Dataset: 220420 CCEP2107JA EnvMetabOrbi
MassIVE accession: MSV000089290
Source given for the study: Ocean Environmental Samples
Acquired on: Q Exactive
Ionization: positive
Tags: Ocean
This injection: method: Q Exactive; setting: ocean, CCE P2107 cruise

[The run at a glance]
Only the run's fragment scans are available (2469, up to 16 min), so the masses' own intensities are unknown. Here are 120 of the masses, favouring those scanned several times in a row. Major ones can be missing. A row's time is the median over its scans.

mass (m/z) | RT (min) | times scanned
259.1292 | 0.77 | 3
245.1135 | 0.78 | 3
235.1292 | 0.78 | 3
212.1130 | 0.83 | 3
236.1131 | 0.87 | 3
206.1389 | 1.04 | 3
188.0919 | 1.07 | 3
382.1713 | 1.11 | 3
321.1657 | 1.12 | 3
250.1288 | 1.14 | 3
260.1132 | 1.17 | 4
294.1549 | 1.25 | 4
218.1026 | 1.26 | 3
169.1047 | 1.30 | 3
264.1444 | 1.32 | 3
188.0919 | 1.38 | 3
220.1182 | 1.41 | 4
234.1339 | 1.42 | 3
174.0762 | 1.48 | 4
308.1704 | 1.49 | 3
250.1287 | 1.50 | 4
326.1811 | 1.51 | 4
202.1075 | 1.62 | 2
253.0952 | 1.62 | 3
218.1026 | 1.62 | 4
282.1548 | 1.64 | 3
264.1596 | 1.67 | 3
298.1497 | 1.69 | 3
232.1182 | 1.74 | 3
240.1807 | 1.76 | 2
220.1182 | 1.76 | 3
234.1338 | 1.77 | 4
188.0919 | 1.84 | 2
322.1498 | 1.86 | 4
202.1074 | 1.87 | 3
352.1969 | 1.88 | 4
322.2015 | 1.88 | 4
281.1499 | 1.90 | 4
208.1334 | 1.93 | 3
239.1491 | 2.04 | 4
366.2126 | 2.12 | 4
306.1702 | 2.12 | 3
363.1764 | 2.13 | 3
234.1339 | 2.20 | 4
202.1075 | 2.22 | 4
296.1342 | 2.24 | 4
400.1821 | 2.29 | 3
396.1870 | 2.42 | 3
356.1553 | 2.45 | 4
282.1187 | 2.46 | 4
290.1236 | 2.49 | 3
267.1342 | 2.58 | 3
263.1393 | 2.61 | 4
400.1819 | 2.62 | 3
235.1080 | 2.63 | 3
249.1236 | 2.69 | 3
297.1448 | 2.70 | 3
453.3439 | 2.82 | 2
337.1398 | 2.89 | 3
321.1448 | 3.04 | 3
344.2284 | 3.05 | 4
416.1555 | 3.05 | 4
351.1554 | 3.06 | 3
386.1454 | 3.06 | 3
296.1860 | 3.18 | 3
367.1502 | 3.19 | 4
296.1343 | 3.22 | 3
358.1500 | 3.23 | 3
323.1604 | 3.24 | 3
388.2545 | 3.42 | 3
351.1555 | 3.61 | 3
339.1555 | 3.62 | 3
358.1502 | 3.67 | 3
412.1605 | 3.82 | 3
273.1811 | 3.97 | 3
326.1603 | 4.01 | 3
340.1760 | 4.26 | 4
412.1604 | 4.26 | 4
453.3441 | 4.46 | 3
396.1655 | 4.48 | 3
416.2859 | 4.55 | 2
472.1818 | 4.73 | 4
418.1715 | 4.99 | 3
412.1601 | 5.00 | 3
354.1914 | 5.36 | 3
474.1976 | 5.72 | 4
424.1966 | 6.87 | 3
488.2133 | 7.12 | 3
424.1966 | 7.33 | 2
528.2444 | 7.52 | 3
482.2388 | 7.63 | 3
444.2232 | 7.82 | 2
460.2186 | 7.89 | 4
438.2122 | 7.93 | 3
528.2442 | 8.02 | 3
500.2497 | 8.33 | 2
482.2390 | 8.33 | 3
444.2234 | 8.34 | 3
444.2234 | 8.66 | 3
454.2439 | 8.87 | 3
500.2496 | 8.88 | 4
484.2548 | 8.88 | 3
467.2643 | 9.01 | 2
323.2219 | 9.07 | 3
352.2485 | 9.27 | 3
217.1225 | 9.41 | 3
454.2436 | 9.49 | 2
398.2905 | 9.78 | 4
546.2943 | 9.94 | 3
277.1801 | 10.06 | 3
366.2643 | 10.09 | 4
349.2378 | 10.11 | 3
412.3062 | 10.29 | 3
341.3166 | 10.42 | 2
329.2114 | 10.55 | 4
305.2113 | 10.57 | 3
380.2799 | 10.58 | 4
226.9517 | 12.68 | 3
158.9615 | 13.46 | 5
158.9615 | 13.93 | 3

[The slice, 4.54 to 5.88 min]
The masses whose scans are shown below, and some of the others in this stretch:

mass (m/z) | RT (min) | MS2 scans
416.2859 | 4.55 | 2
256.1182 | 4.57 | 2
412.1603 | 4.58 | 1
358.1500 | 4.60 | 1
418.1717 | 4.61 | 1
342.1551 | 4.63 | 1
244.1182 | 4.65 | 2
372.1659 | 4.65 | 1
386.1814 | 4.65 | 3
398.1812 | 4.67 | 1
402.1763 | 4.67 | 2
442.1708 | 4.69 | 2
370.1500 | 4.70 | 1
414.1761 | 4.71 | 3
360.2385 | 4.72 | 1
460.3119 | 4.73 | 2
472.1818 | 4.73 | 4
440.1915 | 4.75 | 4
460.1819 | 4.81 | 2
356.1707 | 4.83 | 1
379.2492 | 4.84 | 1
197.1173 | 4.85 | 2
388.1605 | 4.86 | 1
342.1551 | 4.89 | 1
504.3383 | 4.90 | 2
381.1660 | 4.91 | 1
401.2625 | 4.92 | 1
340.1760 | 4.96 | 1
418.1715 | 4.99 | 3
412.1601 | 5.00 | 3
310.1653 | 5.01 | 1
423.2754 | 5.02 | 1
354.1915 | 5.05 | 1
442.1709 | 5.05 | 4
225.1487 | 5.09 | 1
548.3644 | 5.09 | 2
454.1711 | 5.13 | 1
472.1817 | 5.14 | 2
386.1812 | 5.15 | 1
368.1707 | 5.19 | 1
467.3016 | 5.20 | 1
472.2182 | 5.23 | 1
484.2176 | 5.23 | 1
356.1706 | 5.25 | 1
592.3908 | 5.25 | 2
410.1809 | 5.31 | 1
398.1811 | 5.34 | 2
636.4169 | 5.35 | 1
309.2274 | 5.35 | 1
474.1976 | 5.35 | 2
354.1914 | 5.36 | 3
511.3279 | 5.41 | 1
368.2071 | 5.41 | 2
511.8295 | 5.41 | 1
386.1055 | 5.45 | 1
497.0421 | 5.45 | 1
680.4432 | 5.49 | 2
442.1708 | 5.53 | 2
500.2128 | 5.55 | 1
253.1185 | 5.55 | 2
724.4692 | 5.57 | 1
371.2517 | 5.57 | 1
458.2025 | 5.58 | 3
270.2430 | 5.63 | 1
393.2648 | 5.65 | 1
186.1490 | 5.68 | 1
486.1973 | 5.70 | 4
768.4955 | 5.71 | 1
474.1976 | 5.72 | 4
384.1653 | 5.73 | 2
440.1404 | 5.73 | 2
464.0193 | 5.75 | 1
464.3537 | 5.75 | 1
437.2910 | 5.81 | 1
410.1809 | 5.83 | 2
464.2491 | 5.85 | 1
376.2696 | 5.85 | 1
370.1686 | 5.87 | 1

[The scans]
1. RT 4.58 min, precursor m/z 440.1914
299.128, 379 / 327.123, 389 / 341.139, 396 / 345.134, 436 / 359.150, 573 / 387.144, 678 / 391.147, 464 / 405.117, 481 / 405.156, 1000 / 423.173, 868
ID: Likely formula C21H26O9 ([M+NH4]+, ion C21H30NO9+). (p = 0.93).
Peaks: 299.128 C18H19O4+; 327.123 C19H19O5+; 341.139 C20H21O5+; 345.134 C19H21O6+; 359.150 C20H23O6+; 387.144 C21H23O7+ (loss of 2 H2O + NH3); 405.156 C21H25O8+ (loss of H2O + NH3)

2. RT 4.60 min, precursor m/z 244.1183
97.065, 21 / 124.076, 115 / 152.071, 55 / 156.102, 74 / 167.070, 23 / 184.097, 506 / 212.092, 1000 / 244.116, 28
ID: Likely formula C11H17NO5 ([M+H]+, ion C11H18NO5+). (p = 0.97). Likely class: Carboxylic acids and derivatives.
Peaks: 124.076 C7H10NO+ (loss of C4H8O4); 152.071 C8H10NO2+ (loss of C3H8O3); 156.102 C8H14NO2+ (loss of C3H4O3); 184.097 C9H14NO3+ (loss of C2H4O2); 212.092 C10H14NO4+ (loss of CH4O); 244.116 C11H18NO5+ precursor

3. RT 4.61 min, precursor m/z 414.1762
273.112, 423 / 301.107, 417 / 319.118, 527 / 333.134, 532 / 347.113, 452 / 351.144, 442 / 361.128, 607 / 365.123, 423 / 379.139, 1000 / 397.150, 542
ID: Likely formula C19H24O9 ([M+NH4]+, ion C19H28NO9+). (p = 0.98).
Peaks: 273.112 C16H17O4+; 301.107 C17H17O5+; 319.118 C17H19O6+; 333.134 C18H21O6+; 347.113 C18H19O7+; 351.144 C18H23O7+ (loss of CH5NO2); 361.128 C19H21O7+ (loss of 2 H2O + NH3); 365.123 C18H21O8+; 379.139 C19H23O8+ (loss of H2O + NH3); 397.150 C19H25O9+ (loss of NH3)

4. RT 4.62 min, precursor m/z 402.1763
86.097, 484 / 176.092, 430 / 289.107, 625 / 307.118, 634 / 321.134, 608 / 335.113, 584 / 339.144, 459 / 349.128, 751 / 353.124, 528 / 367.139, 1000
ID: The ion is C18H28NO9+. (p = 1.00).
Peaks: 176.092 C7H14NO4+; 289.107 C16H17O5+; 307.118 C16H19O6+; 321.134 C17H21O6+; 335.113 C17H19O7+; 339.144 C17H23O7+ (loss of CH5NO2); 349.128 C18H21O7+ (loss of 2 H2O + NH3); 353.124 C17H21O8+; 367.139 C18H23O8+ (loss of H2O + NH3)

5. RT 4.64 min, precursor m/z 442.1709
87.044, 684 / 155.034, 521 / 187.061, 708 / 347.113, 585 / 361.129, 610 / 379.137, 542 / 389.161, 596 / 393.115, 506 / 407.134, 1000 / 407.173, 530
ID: Likely formula C20H24O10 ([M+NH4]+, ion C20H28NO10+). (p = 0.99).
Peaks: 87.044 C4H7O2+; 155.034 C7H7O4+; 187.061 C8H11O5+; 347.113 C18H19O7+; 361.129 C19H21O7+; 407.134 C20H23O9+ (loss of H2O + NH3)

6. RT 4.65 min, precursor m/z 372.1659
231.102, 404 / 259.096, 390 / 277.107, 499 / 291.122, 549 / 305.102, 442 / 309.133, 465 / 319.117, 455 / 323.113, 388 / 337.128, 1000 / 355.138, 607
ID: Likely formula C17H22O8 ([M+NH4]+, ion C17H26NO8+). (p = 0.99).
Peaks: 231.102 C14H15O3+; 259.096 C15H15O4+; 277.107 C15H17O5+; 291.122 C16H19O5+; 305.102 C16H17O6+; 309.133 C16H21O6+ (loss of CH5NO2); 319.117 C17H19O6+ (loss of 2 H2O + NH3); 323.113 C16H19O7+; 337.128 C17H21O7+ (loss of H2O + NH3); 355.138 C17H23O8+ (loss of NH3)

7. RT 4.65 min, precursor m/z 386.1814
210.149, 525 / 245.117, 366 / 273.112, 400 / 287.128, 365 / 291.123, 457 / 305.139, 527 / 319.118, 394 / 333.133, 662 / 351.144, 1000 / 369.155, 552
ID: The ion is C18H28NO8+. (p = 1.00).
Peaks: 210.149 C12H20NO2+ (loss of C6H8O6); 245.117 C15H17O3+; 273.112 C16H17O4+; 287.128 C17H19O4+; 291.123 C16H19O5+; 305.139 C17H21O5+; 319.118 C17H19O6+; 333.133 C18H21O6+ (loss of 2 H2O + NH3); 351.144 C18H23O7+ (loss of H2O + NH3); 369.155 C18H25O8+ (loss of NH3)

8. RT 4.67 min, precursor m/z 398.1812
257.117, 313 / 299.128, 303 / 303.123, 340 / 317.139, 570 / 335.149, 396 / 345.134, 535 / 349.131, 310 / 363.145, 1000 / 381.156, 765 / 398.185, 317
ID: Likely formula C19H24O8 ([M+NH4]+, ion C19H28NO8+). (p = 0.98).
Peaks: 257.117 C16H17O3+; 299.128 C18H19O4+; 303.123 C17H19O5+; 317.139 C18H21O5+; 335.149 C18H23O6+ (loss of CH5NO2); 345.134 C19H21O6+ (loss of 2 H2O + NH3); 363.145 C19H23O7+ (loss of H2O + NH3); 398.185 C19H28NO8+ precursor

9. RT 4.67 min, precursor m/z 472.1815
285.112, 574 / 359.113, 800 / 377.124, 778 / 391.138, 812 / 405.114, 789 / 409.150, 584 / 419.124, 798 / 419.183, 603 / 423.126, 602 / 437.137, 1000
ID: Likely formula C21H26O11 ([M+NH4]+, ion C21H30NO11+). (p = 0.98).
Peaks: 359.113 C19H19O7+; 377.124 C19H21O8+; 409.150 C20H25O9+ (loss of CH5NO2)

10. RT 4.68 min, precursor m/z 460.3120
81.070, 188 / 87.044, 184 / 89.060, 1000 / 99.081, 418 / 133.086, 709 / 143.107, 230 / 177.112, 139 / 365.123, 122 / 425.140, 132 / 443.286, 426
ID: Likely formula C20H42O10 ([M+NH4]+, ion C20H46NO10+). (p = 0.97).
Peaks: 81.070 C6H9+; 87.044 C4H7O2+; 89.060 C4H9O2+; 99.081 C6H11O+; 133.086 C6H13O3+; 143.107 C8H15O2+; 177.112 C8H17O4+; 443.286 C20H43O10+ (loss of NH3)

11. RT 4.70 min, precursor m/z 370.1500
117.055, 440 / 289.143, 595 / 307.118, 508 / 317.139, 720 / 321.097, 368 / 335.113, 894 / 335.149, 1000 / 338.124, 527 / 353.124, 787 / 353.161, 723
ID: The ion is C17H24NO8+. (p = 0.99).
Peaks: 117.055 C5H9O3+; 307.118 C16H19O6+ (loss of CH5NO2); 321.097 C16H17O7+; 335.113 C17H19O7+ (loss of H2O + NH3); 338.124 C16H20NO7+ (loss of CH4O); 353.124 C17H21O8+ (loss of NH3)

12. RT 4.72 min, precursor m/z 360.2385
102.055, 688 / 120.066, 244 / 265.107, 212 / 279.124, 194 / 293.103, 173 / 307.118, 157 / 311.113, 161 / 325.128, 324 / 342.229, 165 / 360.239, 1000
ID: Ion formula probably C18H34NO6+. A better scan would help confirm this.

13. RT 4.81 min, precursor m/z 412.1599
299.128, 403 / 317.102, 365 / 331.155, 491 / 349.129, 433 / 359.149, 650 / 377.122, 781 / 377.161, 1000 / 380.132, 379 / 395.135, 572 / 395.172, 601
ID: The ion is C19H26NO9+. (p = 0.94).
Peaks: 299.128 C18H19O4+; 317.102 C17H17O6+; 349.129 C18H21O7+ (loss of CH5NO2); 377.122 C19H21O8+ (loss of H2O + NH3); 395.135 C19H23O9+ (loss of NH3)

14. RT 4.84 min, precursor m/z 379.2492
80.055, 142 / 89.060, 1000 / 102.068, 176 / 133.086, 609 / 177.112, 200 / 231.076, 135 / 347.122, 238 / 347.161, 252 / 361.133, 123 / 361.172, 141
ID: Ion formula probably C22H35O5+. A better scan would help confirm this. (p = 0.70)

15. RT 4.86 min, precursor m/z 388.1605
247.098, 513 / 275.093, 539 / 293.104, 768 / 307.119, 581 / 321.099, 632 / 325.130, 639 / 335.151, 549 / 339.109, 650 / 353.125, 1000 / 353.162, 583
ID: Likely formula C17H22O9 ([M+NH4]+, ion C17H26NO9+).

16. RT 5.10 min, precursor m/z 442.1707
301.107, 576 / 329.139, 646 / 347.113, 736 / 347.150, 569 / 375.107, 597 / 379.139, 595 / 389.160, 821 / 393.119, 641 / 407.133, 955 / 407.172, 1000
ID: Likely formula C20H24O10 ([M+NH4]+, ion C20H28NO10+). (p = 0.97).
Peaks: 301.107 C17H17O5+; 329.139 C19H21O5+; 347.113 C18H19O7+; 347.150 C19H23O6+ (loss of CH5NO4); 375.107 C19H19O8+; 379.139 C19H23O8+ (loss of CH5NO2); 393.119 C19H21O9+; 407.133 C20H23O9+ (loss of H2O + NH3)

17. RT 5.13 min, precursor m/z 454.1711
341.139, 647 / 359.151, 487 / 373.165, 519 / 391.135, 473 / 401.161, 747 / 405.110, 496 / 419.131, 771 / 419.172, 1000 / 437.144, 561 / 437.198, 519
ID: Ion formula probably C21H28NO10+. (p = 0.69).
Peaks: 341.139 C20H21O5+; 437.144 C21H25O10+ (loss of NH3)

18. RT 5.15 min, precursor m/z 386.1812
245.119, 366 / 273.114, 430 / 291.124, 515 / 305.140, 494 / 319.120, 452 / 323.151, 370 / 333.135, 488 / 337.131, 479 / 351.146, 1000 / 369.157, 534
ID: The ion is C18H28NO8+. A better scan would help confirm this.

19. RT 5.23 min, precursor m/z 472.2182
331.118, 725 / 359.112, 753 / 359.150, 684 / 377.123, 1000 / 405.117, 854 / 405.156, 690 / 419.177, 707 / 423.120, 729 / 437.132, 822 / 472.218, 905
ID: Likely formula C22H30O10 ([M+NH4]+, ion C22H34NO10+).

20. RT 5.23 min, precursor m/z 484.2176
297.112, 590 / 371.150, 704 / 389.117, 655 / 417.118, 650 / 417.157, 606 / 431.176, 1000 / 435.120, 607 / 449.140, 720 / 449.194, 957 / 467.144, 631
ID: The ion is C23H34NO10+. Some main peaks are unassigned, so the spectrum may be mixed.

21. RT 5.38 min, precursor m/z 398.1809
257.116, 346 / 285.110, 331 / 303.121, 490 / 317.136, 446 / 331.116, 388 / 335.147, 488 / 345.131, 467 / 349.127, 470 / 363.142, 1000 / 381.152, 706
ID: The ion is C19H28NO8+. A better scan would help confirm this.

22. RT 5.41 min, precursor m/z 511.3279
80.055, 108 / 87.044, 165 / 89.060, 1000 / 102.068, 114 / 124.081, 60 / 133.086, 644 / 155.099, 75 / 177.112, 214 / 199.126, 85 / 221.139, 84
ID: Low-mass fragments fit 133.086 C6H13O3+, 89.060 C4H9O2+, 87.044 C4H7O2+. Candidate ion formulas, none certain: C28H47O8+, score 0.24. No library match.

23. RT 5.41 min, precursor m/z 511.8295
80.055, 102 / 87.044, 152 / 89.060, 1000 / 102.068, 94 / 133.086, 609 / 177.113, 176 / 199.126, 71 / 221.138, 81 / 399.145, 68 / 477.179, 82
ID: Low-mass fragments fit 133.086 C6H13O3+, 89.060 C4H9O2+, 87.044 C4H7O2+. No formula scored well. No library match.

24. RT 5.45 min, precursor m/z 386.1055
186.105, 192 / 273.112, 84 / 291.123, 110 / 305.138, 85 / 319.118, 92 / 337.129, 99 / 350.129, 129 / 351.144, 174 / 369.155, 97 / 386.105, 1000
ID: Precursor loses HCl to 350.129. No formula scored well. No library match.

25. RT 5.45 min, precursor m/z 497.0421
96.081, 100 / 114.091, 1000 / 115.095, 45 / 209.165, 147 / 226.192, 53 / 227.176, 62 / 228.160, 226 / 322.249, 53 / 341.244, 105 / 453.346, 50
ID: Low-mass fragments fit 114.091 C6H12NO+, 96.081 C6H10N+. No formula scored well. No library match.

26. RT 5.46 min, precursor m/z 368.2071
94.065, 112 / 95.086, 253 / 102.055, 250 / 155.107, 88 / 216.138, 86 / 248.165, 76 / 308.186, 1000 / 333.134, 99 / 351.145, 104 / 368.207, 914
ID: Likely formula C19H29NO6 ([M+H]+, ion C19H30NO6+). (p = 0.80).
Peaks: 94.065 C6H8N+; 95.086 C7H11+; 102.055 C4H8NO2+; 155.107 C9H15O2+; 216.138 C14H18NO+ (loss of C5H12O5); 248.165 C15H22NO2+ (loss of C4H8O4); 308.186 C17H26NO4+ (loss of C2H4O2); 368.207 C19H30NO6+ precursor

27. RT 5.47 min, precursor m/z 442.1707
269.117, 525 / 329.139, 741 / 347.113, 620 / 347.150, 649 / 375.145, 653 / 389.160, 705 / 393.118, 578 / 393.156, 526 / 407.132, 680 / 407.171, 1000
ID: Likely formula C20H24O10 ([M+NH4]+, ion C20H28NO10+). (p = 0.98).
Peaks: 269.117 C17H17O3+; 329.139 C19H21O5+; 347.113 C18H19O7+; 347.150 C19H23O6+ (loss of CH5NO4); 393.118 C19H21O9+

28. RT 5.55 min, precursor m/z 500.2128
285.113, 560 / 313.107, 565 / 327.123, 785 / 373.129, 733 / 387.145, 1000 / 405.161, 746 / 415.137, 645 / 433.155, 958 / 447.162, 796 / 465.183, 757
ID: Ion formula probably C23H34NO11+.

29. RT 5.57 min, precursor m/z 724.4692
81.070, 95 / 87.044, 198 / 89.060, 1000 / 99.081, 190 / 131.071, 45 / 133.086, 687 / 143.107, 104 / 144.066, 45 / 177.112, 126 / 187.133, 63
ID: Ion formula probably C32H70NO16+. (p = 0.59).
Peaks: 81.070 C6H9+; 87.044 C4H7O2+; 89.060 C4H9O2+; 99.081 C6H11O+; 131.071 C6H11O3+; 133.086 C6H13O3+; 143.107 C8H15O2+; 177.112 C8H17O4+; 187.133 C10H19O3+
Ranked candidates for C32H66O16 [M+NH4]+: OCCOCCOCCOCCOCCOCCOCCOCCCCOCCOCCOCCOCCOCCOCCOCCO (in silico): 0.11; CCOCCOCCOCCOCCOCCOCCOCCOCCOCCOCCOCCOCCOCCOCCOCCO: 0.04; not listed: 0.85

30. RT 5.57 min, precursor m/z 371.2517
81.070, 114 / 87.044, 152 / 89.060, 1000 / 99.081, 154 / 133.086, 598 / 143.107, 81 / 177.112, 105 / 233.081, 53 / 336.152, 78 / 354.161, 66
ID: Low-mass fragments fit 143.107 C8H15O2+, 133.086 C6H13O3+, 99.081 C6H11O+, 89.060 C4H9O2+, 87.044 C4H7O2+, 81.070 C6H9+. No formula scored well. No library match.

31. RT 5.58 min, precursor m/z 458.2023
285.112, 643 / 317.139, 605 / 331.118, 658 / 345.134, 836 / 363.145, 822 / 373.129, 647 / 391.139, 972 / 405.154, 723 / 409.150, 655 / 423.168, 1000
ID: Likely formula C21H28O10 ([M+NH4]+, ion C21H32NO10+). (p = 0.97).
Peaks: 317.139 C18H21O5+; 331.118 C18H19O6+; 345.134 C19H21O6+; 363.145 C19H23O7+; 373.129 C20H21O7+; 391.139 C20H23O8+; 405.154 C21H25O8+ (loss of 2 H2O + NH3); 409.150 C20H25O9+

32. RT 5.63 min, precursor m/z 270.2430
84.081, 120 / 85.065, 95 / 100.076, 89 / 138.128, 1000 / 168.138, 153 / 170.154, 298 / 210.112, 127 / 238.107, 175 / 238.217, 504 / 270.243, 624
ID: Likely formula C16H31NO2 ([M+H]+, ion C16H32NO2+). (p = 0.83).
Peaks: 84.081 C5H10N+ (loss of C11H22O2); 85.065 C5H9O+ (loss of C11H23NO); 100.076 C5H10NO+ (loss of C11H22O); 138.128 C9H16N+ (loss of C7H16O2); 168.138 C10H18NO+ (loss of C6H14O); 170.154 C10H20NO+ (loss of C6H12O); 238.217 C15H28NO+ (loss of CH4O); 270.243 C16H32NO2+ precursor

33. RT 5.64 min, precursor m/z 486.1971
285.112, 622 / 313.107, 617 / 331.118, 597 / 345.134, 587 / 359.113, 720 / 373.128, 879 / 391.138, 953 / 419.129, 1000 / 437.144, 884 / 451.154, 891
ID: The ion is C22H32NO11+. (p = 0.99).
Peaks: 345.134 C19H21O6+; 359.113 C19H19O7+; 373.128 C20H21O7+; 391.138 C20H23O8+; 437.144 C21H25O10+

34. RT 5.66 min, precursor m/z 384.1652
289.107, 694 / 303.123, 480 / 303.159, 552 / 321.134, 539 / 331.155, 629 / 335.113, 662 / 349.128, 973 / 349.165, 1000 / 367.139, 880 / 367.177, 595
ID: The ion is C18H26NO8+. (p = 0.99).
Peaks: 289.107 C16H17O5+; 303.123 C17H19O5+; 321.134 C17H21O6+ (loss of CH5NO2); 335.113 C17H19O7+; 349.128 C18H21O7+ (loss of H2O + NH3); 367.139 C18H23O8+ (loss of NH3)

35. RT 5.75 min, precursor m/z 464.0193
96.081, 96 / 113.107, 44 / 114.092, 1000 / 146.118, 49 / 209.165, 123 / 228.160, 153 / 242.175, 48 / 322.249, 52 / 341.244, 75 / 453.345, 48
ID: Low-mass fragments fit 114.092 C6H12NO+, 96.081 C6H10N+. No formula scored well. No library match.

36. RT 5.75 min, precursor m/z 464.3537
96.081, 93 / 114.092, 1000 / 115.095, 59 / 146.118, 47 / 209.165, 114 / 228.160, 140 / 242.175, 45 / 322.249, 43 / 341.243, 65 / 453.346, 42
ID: Low-mass fragments fit 114.092 C6H12NO+, 96.081 C6H10N+. Candidate ion formulas, none certain: C31H46NO2+, score 0.09. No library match.

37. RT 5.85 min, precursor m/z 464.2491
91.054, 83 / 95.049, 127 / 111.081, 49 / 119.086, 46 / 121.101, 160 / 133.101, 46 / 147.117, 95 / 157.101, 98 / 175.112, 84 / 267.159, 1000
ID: Likely formula C21H34O10 ([M+NH4]+, ion C21H38NO10+). (p = 0.85).
Peaks: 91.054 C7H7+; 95.049 C6H7O+; 111.081 C7H11O+; 119.086 C9H11+; 121.101 C9H13+; 133.101 C10H13+; 147.117 C11H15+; 157.101 C12H13+; 175.112 C12H15O+; 267.159 C15H23O4+ (loss of C6H15NO6)

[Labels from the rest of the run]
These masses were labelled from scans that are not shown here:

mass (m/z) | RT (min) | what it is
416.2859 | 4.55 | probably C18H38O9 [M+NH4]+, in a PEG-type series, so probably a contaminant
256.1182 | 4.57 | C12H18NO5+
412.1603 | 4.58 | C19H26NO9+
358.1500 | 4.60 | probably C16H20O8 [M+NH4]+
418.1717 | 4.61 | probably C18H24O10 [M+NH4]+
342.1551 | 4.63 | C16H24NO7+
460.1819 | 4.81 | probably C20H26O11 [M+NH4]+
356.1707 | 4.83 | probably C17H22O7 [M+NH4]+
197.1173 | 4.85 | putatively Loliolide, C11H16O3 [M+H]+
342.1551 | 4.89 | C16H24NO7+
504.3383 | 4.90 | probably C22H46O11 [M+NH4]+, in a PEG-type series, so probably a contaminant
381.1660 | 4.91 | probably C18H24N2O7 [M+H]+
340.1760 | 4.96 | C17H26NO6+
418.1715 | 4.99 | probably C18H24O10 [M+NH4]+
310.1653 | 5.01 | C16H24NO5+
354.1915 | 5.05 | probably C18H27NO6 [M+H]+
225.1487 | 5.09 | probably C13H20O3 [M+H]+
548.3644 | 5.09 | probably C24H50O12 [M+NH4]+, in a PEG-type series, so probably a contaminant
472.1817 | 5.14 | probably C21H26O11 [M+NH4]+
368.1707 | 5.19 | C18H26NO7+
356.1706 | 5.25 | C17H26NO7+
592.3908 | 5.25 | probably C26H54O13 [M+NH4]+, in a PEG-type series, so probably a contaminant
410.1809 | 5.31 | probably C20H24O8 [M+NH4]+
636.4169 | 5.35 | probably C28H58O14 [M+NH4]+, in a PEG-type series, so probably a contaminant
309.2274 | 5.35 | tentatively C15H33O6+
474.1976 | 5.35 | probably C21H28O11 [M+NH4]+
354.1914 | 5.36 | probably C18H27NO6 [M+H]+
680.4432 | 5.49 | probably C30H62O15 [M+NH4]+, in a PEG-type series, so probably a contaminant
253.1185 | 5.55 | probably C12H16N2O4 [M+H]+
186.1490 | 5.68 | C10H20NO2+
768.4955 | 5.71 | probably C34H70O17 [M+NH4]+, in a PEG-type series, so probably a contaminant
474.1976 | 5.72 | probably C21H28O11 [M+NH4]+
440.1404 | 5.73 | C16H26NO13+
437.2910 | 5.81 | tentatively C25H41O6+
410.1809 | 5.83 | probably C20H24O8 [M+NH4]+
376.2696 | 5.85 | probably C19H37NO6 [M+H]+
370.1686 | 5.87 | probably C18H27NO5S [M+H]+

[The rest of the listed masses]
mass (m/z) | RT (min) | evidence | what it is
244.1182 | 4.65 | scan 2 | probably C11H17NO5 [M+H]+
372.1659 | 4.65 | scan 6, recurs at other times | probably C17H22O8 [M+NH4]+ (perhaps background, or a peak's tail)
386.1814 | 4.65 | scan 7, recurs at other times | C18H28NO8+ (perhaps background, or a peak's tail)
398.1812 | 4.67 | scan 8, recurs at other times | probably C19H24O8 [M+NH4]+ (perhaps background, or a peak's tail)
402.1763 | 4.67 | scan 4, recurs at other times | C18H28NO9+ (perhaps background, or a peak's tail)
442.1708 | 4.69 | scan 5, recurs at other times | probably C20H24O10 [M+NH4]+ (perhaps background, or a peak's tail)
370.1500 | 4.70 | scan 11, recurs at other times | C17H24NO8+ (perhaps background, or a peak's tail)
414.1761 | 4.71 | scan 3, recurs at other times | probably C19H24O9 [M+NH4]+ (perhaps background, or a peak's tail)
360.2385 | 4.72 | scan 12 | tentatively C18H34NO6+
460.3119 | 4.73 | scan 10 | probably C20H42O10 [M+NH4]+, in a PEG-type series, so probably a contaminant
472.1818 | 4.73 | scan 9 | probably C21H26O11 [M+NH4]+
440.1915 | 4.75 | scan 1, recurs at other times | probably C21H26O9 [M+NH4]+ (perhaps background, or a peak's tail)
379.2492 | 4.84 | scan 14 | tentatively C22H35O5+
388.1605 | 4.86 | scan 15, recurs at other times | probably C17H22O9 [M+NH4]+ (perhaps background, or a peak's tail)
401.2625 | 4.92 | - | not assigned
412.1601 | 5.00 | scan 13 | C19H26NO9+
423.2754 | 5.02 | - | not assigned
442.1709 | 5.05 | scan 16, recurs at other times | probably C20H24O10 [M+NH4]+ (perhaps background, or a peak's tail)
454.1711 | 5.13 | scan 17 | tentatively C21H28NO10+
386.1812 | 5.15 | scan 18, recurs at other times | probably C18H28NO8+ (perhaps background, or a peak's tail)
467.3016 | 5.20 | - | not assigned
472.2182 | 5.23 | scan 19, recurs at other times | probably C22H30O10 [M+NH4]+ (perhaps background, or a peak's tail)
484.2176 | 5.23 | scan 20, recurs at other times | probably C23H34NO10+ (the spectrum may be mixed) (perhaps background, or a peak's tail)
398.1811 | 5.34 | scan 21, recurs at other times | probably C19H28NO8+ (perhaps background, or a peak's tail)
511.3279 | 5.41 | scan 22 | not assigned
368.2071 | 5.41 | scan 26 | probably C19H29NO6 [M+H]+
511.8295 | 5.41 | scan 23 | not assigned
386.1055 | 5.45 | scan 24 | not assigned
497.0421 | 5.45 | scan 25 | not assigned
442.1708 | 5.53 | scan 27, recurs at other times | probably C20H24O10 [M+NH4]+ (perhaps background, or a peak's tail)
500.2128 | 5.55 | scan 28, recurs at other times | tentatively C23H34NO11+ (perhaps background, or a peak's tail)
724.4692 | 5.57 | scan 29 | tentatively C32H70NO16+, in a PEG-type series, so probably a contaminant
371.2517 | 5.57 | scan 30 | not assigned
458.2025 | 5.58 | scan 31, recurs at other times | probably C21H28O10 [M+NH4]+ (perhaps background, or a peak's tail)
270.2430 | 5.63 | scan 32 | probably C16H31NO2 [M+H]+
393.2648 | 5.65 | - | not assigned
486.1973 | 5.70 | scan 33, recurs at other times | C22H32NO11+ (perhaps background, or a peak's tail)
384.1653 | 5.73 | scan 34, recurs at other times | C18H26NO8+ (perhaps background, or a peak's tail)
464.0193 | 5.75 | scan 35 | not assigned
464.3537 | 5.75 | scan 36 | not assigned
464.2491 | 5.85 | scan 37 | probably C21H34O10 [M+NH4]+